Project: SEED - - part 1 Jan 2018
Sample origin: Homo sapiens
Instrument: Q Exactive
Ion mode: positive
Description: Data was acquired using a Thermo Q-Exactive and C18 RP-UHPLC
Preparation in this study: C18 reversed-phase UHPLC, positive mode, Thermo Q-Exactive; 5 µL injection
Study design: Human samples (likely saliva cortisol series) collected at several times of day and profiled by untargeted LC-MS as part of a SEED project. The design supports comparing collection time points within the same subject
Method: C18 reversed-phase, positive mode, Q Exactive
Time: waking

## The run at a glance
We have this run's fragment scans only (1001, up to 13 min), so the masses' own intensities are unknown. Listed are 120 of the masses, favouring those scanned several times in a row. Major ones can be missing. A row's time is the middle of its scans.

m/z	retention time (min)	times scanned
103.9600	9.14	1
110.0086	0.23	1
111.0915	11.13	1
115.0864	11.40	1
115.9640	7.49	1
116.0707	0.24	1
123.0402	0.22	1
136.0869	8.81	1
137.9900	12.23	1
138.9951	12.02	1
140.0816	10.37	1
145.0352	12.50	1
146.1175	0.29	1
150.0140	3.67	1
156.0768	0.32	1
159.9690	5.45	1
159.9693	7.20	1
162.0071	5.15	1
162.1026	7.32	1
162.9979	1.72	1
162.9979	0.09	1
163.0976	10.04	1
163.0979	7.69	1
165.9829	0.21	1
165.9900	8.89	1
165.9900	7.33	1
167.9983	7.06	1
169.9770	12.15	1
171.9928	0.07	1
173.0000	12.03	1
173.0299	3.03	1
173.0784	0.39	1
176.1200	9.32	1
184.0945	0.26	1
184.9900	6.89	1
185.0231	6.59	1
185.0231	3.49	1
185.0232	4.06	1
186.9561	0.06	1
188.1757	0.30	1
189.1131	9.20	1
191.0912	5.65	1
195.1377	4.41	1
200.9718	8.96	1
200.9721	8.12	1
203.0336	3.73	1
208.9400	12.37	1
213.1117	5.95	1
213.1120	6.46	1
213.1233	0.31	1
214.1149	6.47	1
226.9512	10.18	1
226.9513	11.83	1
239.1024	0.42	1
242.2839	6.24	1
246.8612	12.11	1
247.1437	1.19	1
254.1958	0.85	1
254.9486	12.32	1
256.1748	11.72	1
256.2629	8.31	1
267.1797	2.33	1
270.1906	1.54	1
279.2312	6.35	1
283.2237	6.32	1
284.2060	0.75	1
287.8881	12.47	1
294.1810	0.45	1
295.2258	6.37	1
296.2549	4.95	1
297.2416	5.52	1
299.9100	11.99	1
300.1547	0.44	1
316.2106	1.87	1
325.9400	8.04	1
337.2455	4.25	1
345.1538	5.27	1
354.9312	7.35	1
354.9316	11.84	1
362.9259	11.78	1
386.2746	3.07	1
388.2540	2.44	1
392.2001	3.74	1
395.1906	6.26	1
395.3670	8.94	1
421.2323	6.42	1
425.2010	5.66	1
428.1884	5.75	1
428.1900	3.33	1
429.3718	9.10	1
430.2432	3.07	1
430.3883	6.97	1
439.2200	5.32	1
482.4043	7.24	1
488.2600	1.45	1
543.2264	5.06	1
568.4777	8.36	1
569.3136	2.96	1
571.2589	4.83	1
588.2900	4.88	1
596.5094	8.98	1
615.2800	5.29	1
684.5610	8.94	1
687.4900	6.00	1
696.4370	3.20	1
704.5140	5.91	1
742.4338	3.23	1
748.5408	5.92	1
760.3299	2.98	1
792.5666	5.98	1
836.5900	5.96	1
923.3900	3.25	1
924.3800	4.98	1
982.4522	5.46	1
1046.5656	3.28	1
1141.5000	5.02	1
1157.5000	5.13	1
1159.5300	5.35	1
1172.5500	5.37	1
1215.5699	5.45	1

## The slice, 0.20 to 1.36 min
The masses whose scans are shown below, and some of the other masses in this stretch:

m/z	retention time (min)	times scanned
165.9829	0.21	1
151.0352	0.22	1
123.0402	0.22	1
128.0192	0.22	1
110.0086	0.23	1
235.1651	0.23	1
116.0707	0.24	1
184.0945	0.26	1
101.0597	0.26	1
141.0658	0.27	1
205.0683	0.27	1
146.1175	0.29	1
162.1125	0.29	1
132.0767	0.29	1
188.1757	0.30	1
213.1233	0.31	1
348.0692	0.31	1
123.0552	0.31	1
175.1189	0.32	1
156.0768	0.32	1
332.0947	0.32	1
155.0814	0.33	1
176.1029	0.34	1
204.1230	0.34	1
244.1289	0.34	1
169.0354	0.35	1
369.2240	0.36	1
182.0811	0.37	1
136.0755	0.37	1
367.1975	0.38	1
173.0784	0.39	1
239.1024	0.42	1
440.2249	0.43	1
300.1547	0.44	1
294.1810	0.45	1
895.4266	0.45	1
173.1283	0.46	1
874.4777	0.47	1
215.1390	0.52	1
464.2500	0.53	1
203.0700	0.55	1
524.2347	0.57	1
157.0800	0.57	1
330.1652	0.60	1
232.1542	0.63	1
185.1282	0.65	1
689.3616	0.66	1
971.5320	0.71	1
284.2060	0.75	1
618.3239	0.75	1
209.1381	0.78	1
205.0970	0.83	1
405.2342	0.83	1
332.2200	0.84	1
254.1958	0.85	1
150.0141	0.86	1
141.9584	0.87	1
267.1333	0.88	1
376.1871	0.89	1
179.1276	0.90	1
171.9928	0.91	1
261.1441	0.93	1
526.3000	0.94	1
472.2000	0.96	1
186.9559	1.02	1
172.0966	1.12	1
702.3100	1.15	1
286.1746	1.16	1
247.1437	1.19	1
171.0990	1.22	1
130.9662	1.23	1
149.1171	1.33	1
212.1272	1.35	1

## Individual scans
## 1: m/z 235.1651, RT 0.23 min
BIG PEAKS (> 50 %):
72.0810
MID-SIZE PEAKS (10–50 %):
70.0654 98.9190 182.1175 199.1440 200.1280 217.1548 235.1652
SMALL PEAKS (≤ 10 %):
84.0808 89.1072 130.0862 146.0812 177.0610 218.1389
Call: Assigned product ions: 200.1280 C10H18NO3+, 182.1175 C10H16NO2+, 72.0810 C4H10N+. Likely formula C10H22N2O4 ([M+H]+, ion C10H23N2O4+). (p = 0.99). Class: Organooxygen compounds.
Chance of each structure for C10H22N2O4 [M+H]+:
CC(O)C(O)C(O)C(=O)CNCCCCN (in silico), p=0.06
CC1OC(O)C(NCCCCN)C(O)C1O (in silico), p=0.06
CC1OC(NCCCCN)C(O)C(O)C1O (in silico), p=0.03
not listed, p=0.85

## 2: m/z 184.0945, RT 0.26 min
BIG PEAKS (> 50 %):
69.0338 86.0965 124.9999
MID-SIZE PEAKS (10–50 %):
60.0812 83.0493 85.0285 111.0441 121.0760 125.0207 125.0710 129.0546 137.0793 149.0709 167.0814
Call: Mass differences fit C3H9N to 125.0207. Tentatively Carnitine, C[N+](C)(C)CC(O)CC(=O)O (C7H15NO3, [M+Na]+). This scan alone may not settle the call. (p = 0.62).
Chance of each structure:
Carnitine, C[N+](C)(C)CC(O)CC(=O)O as [M+Na]+, p=0.62
C[N+](C)(C)C(CO)CC(=O)[O-] as [M+Na]+ (in silico), p=0.03
not listed, p=0.35

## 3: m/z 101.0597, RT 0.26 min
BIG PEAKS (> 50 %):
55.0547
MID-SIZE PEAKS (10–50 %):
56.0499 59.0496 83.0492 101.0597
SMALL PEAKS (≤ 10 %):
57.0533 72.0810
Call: Assigned product ions: 59.0496 C3H7O+, 55.0547 C4H7+. Likely formula C5H8O2 ([M+H]+, ion C5H9O2+). (p = 0.98).
Chance of each structure for C5H8O2 [M+H]+:
5-valerolactone, O=C1CCCCO1, p=0.25
4-pentenoic acid, C=CCCC(=O)O, p=0.05
Gamma-Valerolactone, CC1CCC(=O)O1, p=0.05
Glutaraldehyde, O=CCCCC=O, p=0.03
not listed, p=0.62

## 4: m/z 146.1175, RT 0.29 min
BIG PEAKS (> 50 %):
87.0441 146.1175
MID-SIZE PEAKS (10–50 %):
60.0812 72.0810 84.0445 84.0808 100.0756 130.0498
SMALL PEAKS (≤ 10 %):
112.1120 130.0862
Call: Composition C7H16NO2+; not identified further. (p = 1.00)

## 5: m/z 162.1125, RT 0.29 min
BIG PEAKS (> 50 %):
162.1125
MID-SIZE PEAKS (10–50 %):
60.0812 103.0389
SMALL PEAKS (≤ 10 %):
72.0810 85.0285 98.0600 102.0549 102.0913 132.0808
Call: Appears at about the same time as scan 2, and together they fit one molecule, C7H15NO3, as [M+Na]+ there and [M+H]+ here. The ion is then C7H16NO3+.

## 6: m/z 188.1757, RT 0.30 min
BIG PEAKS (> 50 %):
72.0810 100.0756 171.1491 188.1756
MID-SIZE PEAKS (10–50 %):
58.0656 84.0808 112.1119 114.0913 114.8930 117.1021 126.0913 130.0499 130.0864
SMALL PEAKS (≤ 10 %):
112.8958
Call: The precursor loses H3N (ammonia) to 171.1491. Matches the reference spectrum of N1-Acetylspermidine. Formula C9H21N3O, ion [M+H]+, structure CC(=O)NCCCNCCCCN. A positional isomer or stereoisomer could give the same spectrum.

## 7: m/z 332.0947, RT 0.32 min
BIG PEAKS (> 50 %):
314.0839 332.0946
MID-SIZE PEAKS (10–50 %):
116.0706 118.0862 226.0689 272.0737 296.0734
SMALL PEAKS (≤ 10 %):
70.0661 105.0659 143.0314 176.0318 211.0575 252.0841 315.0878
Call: Assigned product ions: 314.0839 C11H17NNaO8+, 272.0737 C9H15NNaO7+, 252.0841 C10H15NNaO5+, 226.0689 C8H13NNaO5+, 211.0575 C8H12NaO5+, 143.0314 C4H8NaO4+. Tentative: N-acetylneuraminate (C11H19NO9, [M+Na]+), CC(=O)NC1C(O)CC(O)(C(=O)O)OC1C(O)C(O)CO, or a close isomer.

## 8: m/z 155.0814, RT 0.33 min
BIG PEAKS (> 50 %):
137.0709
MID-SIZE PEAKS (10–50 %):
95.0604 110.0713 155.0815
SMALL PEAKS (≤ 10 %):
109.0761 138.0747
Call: Likely formula C7H10N2O2 ([M+H]+, ion C7H11N2O2+). (p = 0.99).
Chance of each structure for C7H10N2O2 [M+H]+:
3-(1-methylimidazol-4-yl)propanoic acid, Cn1cnc(CCC(=O)O)c1, p=0.13
not listed, p=0.87

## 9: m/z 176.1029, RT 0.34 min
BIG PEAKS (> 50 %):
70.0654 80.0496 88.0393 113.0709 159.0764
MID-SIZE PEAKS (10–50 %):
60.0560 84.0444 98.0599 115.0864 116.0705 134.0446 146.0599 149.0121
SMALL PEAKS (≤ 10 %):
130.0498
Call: Mass differences fit NH3 to 159.0764. [M+H]+ of C6H13N3O3; a weak lead is Citrulline, NC(=O)NCCCC(N)C(=O)O or something close to it. (p = 0.50).
Chance of each structure for C6H13N3O3 [M+H]+:
Citrulline, NC(=O)NCCCC(N)C(=O)O, p=0.44
not listed, p=0.56

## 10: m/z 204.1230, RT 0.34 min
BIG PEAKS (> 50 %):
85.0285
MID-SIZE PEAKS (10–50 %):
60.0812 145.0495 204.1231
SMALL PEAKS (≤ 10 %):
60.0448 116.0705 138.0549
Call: Assigned product ions: 145.0495 C6H9O4+, 85.0285 C4H5O2+, 60.0812 C3H10N+. Acetylcarnitine, C9H18NO4, [M]+, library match (level 2). SMILES CC(=O)OC(CC(=O)O)C[N+](C)(C)C Shorthand CAR 2:0.

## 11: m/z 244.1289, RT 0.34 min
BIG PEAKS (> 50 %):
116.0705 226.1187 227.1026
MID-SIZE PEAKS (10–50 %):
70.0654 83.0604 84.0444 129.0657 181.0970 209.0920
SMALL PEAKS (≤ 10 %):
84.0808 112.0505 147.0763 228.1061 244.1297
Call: Composition C10H18N3O4+; not identified further. (p = 1.00)

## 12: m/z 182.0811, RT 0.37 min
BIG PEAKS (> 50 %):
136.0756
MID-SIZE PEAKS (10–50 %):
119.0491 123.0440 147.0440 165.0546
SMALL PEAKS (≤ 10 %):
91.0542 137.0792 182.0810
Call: [M+H]+ of Tyrosine (C9H11NO3); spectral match. NC(Cc1ccc(O)cc1)C(=O)O A positional isomer or stereoisomer could give the same spectrum.

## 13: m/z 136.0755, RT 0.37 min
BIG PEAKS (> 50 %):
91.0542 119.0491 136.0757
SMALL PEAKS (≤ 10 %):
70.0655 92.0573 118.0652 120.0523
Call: Composition C8H10NO+; not identified further. Possibly formed in the source. (p = 1.00)

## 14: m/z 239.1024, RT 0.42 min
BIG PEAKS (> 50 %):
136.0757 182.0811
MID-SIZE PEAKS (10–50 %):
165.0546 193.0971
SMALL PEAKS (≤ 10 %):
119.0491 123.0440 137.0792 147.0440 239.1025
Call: Fragments: 193.0971 C10H13N2O2+, 182.0811 C9H12NO3+, 165.0546 C9H9O3+, 136.0757 C8H10NO+. [M+H]+ of Gly-Tyr (C11H14N2O4); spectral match. NCC(=O)NC(Cc1ccc(O)cc1)C(=O)O Stereochemistry is not determined.

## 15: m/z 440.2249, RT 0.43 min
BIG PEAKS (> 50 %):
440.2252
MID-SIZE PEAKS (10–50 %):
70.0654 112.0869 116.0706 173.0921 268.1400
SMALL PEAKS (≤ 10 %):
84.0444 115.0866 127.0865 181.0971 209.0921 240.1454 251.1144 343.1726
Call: Likely formula C18H29N7O6 ([M+H]+, ion C18H30N7O6+). (p = 1.00).
Chance of each structure for C18H29N7O6 [M+H]+:
N=C(N)NCCCC(NC(=O)C1CCC(=O)N1)C(=O)NCC(=O)N1CCCC1C(=O)O (in silico), p=0.21
not listed, p=0.79

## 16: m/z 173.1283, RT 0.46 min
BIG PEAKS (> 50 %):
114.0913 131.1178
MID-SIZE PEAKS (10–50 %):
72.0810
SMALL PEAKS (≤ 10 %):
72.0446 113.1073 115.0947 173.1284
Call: Fragments: 131.1178 C6H15N2O+, 114.0913 C6H12NO+. Level 2: N-(4-acetamidobutyl)acetamide | C8H16N2O2 | [M+H]+ | CC(=O)NCCCCNC(C)=O

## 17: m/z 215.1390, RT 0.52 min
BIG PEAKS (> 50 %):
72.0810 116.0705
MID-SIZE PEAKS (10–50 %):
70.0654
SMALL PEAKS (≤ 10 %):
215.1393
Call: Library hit: Valylproline; C10H18N2O3; [M+H]+; CC(C)C(N)C(=O)N1CCCC1C(=O)O. A positional isomer or stereoisomer could give the same spectrum.

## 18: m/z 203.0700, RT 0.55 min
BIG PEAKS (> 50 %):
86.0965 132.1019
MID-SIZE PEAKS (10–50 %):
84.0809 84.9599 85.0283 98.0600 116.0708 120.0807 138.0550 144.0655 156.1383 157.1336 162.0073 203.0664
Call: Fragments with one fitting formula: 98.0600 C5H8NO+, 86.0965 C5H12N+, 85.0283 C4H5O2+, 84.0809 C5H10N+. Often a marker: 86.0965 (leucine or isoleucine immonium); isomers are possible.

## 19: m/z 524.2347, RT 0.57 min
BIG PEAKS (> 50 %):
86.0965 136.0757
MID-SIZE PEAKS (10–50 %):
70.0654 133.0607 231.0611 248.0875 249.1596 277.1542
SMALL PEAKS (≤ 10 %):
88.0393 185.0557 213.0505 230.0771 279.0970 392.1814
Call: Likely formula C23H33N5O9 ([M+H]+, ion C23H34N5O9+). (p = 0.98)

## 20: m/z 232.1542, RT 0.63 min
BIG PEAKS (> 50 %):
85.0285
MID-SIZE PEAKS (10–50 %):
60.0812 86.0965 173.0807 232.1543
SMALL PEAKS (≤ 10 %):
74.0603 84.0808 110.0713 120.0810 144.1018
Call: Lipid: CAR 4:0 (C11H21NO4, [M+H]+). Branching and the place of the chain on the backbone are not determined.

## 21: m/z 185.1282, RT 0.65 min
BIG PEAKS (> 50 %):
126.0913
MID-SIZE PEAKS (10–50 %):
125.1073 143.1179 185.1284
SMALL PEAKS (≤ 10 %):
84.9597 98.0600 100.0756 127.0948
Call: Composition C9H17N2O2+; not identified further. (p = 1.00)

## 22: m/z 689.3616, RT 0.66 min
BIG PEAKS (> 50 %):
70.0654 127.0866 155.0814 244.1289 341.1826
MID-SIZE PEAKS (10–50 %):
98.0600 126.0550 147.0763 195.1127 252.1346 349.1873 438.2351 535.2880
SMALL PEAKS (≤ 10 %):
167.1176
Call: Peaks explained: 244.1289 C10H18N3O4+, 155.0814 C7H11N2O2+, 127.0866 C6H11N2O+, 70.0654 C4H8N+. Likely formula C32H48N8O9 ([M+H]+, ion C32H49N8O9+). (p = 0.99).
Chance of each structure for C32H48N8O9 [M+H]+:
NCC(=O)N1CCCC1C(=O)N1CCCC1C(=O)N1CCCC1C(=O)N1CCCC1C(=O)N1CCCC1C(=O)NC(CCC(N)=O)C(=O)O (in silico), p=0.22
not listed, p=0.78

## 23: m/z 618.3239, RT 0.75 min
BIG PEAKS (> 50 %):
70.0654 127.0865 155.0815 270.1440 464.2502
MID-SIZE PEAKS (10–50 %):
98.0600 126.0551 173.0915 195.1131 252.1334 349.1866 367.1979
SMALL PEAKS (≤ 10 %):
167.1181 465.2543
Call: Likely formula C29H43N7O8 ([M+H]+, ion C29H44N7O8+). (p = 0.98).
Chance of each structure for C29H43N7O8 [M+H]+:
NCC(=O)N1CCCC1C(=O)N1CCCC1C(=O)N1CCCC1C(=O)N1CCCC1C(=O)N1CCCC1C(=O)NCC(=O)O (in silico), p=0.20
not listed, p=0.80

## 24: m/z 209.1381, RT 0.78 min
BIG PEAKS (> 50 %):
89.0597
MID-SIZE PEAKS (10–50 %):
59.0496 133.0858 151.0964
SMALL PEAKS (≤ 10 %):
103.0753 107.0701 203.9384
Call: Assigned product ions: 151.0964 C6H15O4+, 133.0858 C6H13O3+, 89.0597 C4H9O2+. Composition C9H21O5+; not identified further. (p = 1.00) Class: Organooxygen compounds.

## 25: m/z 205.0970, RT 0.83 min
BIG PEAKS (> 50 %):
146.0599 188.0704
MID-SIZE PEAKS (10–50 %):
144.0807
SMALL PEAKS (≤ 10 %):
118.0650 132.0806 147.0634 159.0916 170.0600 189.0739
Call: Assigned ions: 188.0704 C11H10NO2+, 159.0916 C10H11N2+, 146.0599 C9H8NO+, 144.0807 C10H10N+, 132.0806 C9H10N+, 118.0650 C8H8N+. [M+H]+, C11H12N2O2, [nH]1cc(CC(N)C(=O)O)c2ccccc12, Tryptophan [level 2] The isomer O=C(O)CNCc1c[nH]c2ccccc12 fits about as well.

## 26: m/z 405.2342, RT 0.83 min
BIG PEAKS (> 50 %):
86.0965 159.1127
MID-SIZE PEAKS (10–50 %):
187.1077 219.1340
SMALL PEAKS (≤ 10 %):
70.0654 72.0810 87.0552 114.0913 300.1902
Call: Assigned product ions: 219.1340 C9H19N2O4+, 187.1077 C8H15N2O3+, 159.1127 C7H15N2O2+, 86.0965 C5H12N+. Likely formula C17H32N4O7 ([M+H]+, ion C17H33N4O7+). (p = 1.00).
Chance of each structure for C17H32N4O7 [M+H]+:
CC(C)CC(NC(=O)C(NC(=O)C(N)CO)C(C)C)C(=O)NC(CO)C(=O)O, p=0.44
CCC(C)C(NC(=O)C(NC(=O)C(N)CO)C(C)C)C(=O)NC(CO)C(=O)O (in silico), p=0.04
not listed, p=0.52

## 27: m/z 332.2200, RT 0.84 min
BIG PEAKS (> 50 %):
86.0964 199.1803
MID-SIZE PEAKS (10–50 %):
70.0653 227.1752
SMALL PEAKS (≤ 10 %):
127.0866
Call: Likely formula C15H29N3O5 ([M+H]+, ion C15H30N3O5+). (p = 1.00)

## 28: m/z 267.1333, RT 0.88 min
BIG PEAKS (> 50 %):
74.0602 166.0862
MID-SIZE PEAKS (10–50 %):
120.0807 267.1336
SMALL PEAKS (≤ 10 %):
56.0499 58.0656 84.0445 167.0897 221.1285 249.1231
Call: Fragments: 221.1285 C12H17N2O2+, 166.0862 C9H12NO2+, 120.0807 C8H10N+, 74.0602 C3H8NO+, 58.0656 C3H8N+, 56.0499 C3H6N+. Putatively H-Thr-Phe-OH (C13H18N2O4, [M+H]+): CC(O)C(N)C(=O)NC(Cc1ccccc1)C(=O)O

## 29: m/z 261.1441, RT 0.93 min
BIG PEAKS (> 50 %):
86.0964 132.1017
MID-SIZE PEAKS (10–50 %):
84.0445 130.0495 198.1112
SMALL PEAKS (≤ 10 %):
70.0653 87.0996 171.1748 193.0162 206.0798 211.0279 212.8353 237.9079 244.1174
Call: gamma-Glutamylleucine, C11H20N2O5, [M+H]+, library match (level 2). SMILES CC(C)CC(NC(=O)CCC(N)C(=O)O)C(=O)O Regioisomers cannot be ruled out by MS2.

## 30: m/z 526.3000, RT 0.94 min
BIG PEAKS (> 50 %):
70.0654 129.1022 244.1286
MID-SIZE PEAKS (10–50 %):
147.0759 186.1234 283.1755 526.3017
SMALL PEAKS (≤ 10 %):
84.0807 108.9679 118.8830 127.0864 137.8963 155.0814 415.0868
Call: Fragment formulas: 244.1286 C10H18N3O4+, 129.1022 C6H13N2O+, 70.0654 C4H8N+. Likely formula C23H39N7O7 ([M+H]+, ion C23H40N7O7+). (p = 1.00).
Chance of each structure for C23H39N7O7 [M+H]+:
NCCCCC(NC(=O)CNC(=O)C1CCCN1)C(=O)N1CCCC1C(=O)NC(CCC(N)=O)C(=O)O (in silico), p=0.17
NCCCCC(NC(=O)C1CCCN1C(=O)CN)C(=O)N1CCCC1C(=O)NC(CCC(N)=O)C(=O)O (in silico), p=0.03
not listed, p=0.80

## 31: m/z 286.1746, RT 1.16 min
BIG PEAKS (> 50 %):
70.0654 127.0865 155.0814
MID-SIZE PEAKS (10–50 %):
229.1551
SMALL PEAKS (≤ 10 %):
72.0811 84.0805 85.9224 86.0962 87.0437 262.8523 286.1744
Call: Likely formula C13H23N3O4 ([M+H]+, ion C13H24N3O4+). (p = 0.98).
Chance of each structure for C13H23N3O4 [M+H]+:
Gly-Pro-Ile, CCC(C)C(NC(=O)C1CCCN1C(=O)CN)C(=O)O, p=0.16
Gly-Pro-Leu, CC(C)CC(NC(=O)C1CCCN1C(=O)CN)C(=O)O, p=0.10
not listed, p=0.74

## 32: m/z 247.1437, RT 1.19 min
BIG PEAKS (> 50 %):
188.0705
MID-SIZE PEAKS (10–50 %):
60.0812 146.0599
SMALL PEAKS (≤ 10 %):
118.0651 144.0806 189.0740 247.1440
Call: Losses: C3H9N (trimethylamine) to 188.0705. Characteristic ions: 60.0812 protonated trimethylamine. C14H18N2O2, seen as [M+H]+. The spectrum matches Hypaphorine, C[N+](C)(C)C(Cc1c[nH]c2ccccc12)C(=O)[O-] (MSI level 2). No standard was run, so an isomer is possible.

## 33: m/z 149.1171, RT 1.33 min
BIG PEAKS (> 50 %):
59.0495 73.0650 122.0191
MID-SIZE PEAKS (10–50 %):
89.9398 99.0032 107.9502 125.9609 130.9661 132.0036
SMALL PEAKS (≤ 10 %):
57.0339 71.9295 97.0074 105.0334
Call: Likely formula C7H16O3 ([M+H]+, ion C7H17O3+). (p = 0.94)

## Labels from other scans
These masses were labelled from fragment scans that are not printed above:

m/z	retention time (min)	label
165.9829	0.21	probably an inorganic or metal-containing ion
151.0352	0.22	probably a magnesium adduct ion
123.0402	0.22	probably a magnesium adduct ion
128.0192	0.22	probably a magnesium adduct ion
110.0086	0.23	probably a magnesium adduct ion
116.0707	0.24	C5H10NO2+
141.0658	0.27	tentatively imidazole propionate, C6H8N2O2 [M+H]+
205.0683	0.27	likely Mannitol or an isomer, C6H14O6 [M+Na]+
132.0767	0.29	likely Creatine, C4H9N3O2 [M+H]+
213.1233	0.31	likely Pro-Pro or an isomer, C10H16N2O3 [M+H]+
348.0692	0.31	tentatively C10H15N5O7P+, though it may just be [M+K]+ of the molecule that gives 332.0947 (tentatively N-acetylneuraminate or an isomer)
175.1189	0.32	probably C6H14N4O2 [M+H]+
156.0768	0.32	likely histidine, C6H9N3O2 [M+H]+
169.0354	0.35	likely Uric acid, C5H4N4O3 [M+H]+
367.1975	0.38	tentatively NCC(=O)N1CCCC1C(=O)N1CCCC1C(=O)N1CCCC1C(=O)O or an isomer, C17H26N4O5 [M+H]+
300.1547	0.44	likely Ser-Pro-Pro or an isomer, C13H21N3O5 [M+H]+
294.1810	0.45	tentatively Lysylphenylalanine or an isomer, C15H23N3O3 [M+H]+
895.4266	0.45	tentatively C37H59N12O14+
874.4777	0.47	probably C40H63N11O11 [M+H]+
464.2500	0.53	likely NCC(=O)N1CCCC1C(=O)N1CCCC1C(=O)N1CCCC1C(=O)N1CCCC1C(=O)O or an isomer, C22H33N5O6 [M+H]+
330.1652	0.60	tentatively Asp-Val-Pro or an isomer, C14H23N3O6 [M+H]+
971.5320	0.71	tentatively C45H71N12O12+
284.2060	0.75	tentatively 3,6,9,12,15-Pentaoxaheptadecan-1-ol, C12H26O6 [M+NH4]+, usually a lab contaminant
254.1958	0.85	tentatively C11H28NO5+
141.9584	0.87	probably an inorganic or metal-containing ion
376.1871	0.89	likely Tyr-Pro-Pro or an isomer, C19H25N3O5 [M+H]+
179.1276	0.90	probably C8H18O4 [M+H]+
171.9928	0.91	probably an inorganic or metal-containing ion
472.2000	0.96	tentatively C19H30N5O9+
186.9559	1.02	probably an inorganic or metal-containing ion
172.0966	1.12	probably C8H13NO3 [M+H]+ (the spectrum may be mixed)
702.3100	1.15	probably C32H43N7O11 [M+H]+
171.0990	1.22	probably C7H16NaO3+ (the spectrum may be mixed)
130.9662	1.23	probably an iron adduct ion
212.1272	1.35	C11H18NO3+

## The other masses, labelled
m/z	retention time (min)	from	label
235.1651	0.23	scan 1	probably C10H22N2O4 [M+H]+
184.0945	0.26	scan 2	tentatively Carnitine, C7H15NO3 [M+Na]+
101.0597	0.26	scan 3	probably C5H8O2 [M+H]+
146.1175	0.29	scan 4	C7H16NO2+
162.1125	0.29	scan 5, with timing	probably [M+H]+ of the molecule that gives 184.0945 (tentatively Carnitine)
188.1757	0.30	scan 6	putatively N1-Acetylspermidine, C9H21N3O [M+H]+
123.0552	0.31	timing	probably [M+H-H2O]+ of the molecule that gives 141.0658 (tentatively imidazole propionate)
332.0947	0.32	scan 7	tentatively N-acetylneuraminate or an isomer, C11H19NO9 [M+Na]+
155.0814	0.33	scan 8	probably C7H10N2O2 [M+H]+
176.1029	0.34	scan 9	tentatively Citrulline or an isomer, C6H13N3O3 [M+H]+
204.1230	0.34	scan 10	putatively Acetylcarnitine, C9H18NO4 [M]+
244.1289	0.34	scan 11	C10H18N3O4+
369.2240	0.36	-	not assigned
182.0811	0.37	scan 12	putatively Tyrosine, C9H11NO3 [M+H]+
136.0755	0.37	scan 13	C8H10NO+
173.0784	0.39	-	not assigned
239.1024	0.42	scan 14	putatively Gly-Tyr, C11H14N2O4 [M+H]+
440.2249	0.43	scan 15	probably C18H29N7O6 [M+H]+
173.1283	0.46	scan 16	putatively N-(4-acetamidobutyl)acetamide, C8H16N2O2 [M+H]+
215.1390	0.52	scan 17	putatively Valylproline, C10H18N2O3 [M+H]+
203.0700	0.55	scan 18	not assigned
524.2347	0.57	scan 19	probably C23H33N5O9 [M+H]+
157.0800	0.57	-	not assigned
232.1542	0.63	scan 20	CAR 4:0, C11H21NO4 [M+H]+
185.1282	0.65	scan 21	C9H17N2O2+
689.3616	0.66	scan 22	probably C32H48N8O9 [M+H]+
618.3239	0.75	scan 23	probably C29H43N7O8 [M+H]+
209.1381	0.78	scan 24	C9H21O5+
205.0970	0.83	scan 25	putatively Tryptophan or an isomer, C11H12N2O2 [M+H]+
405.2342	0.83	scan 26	probably C17H32N4O7 [M+H]+
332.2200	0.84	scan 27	probably C15H29N3O5 [M+H]+
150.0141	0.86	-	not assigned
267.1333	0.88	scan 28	putatively H-Thr-Phe-OH, C13H18N2O4 [M+H]+
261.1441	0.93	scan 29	putatively gamma-Glutamylleucine or an isomer, C11H20N2O5 [M+H]+
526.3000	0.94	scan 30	probably C23H39N7O7 [M+H]+
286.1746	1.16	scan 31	probably C13H23N3O4 [M+H]+
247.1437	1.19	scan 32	putatively Hypaphorine, C14H18N2O2 [M+H]+
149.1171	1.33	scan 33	probably C7H16O3 [M+H]+

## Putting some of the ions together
- At 0.26 min, 2 masses probably come from one molecule, tentatively Carnitine (C7H15NO3): 184.0945 [M+Na]+ and 162.1125 [M+H]+.
- At 0.27 min, 2 masses probably come from one molecule, tentatively imidazole propionate (C6H8N2O2): 141.0658 [M+H]+ and 123.0552 [M+H-H2O]+.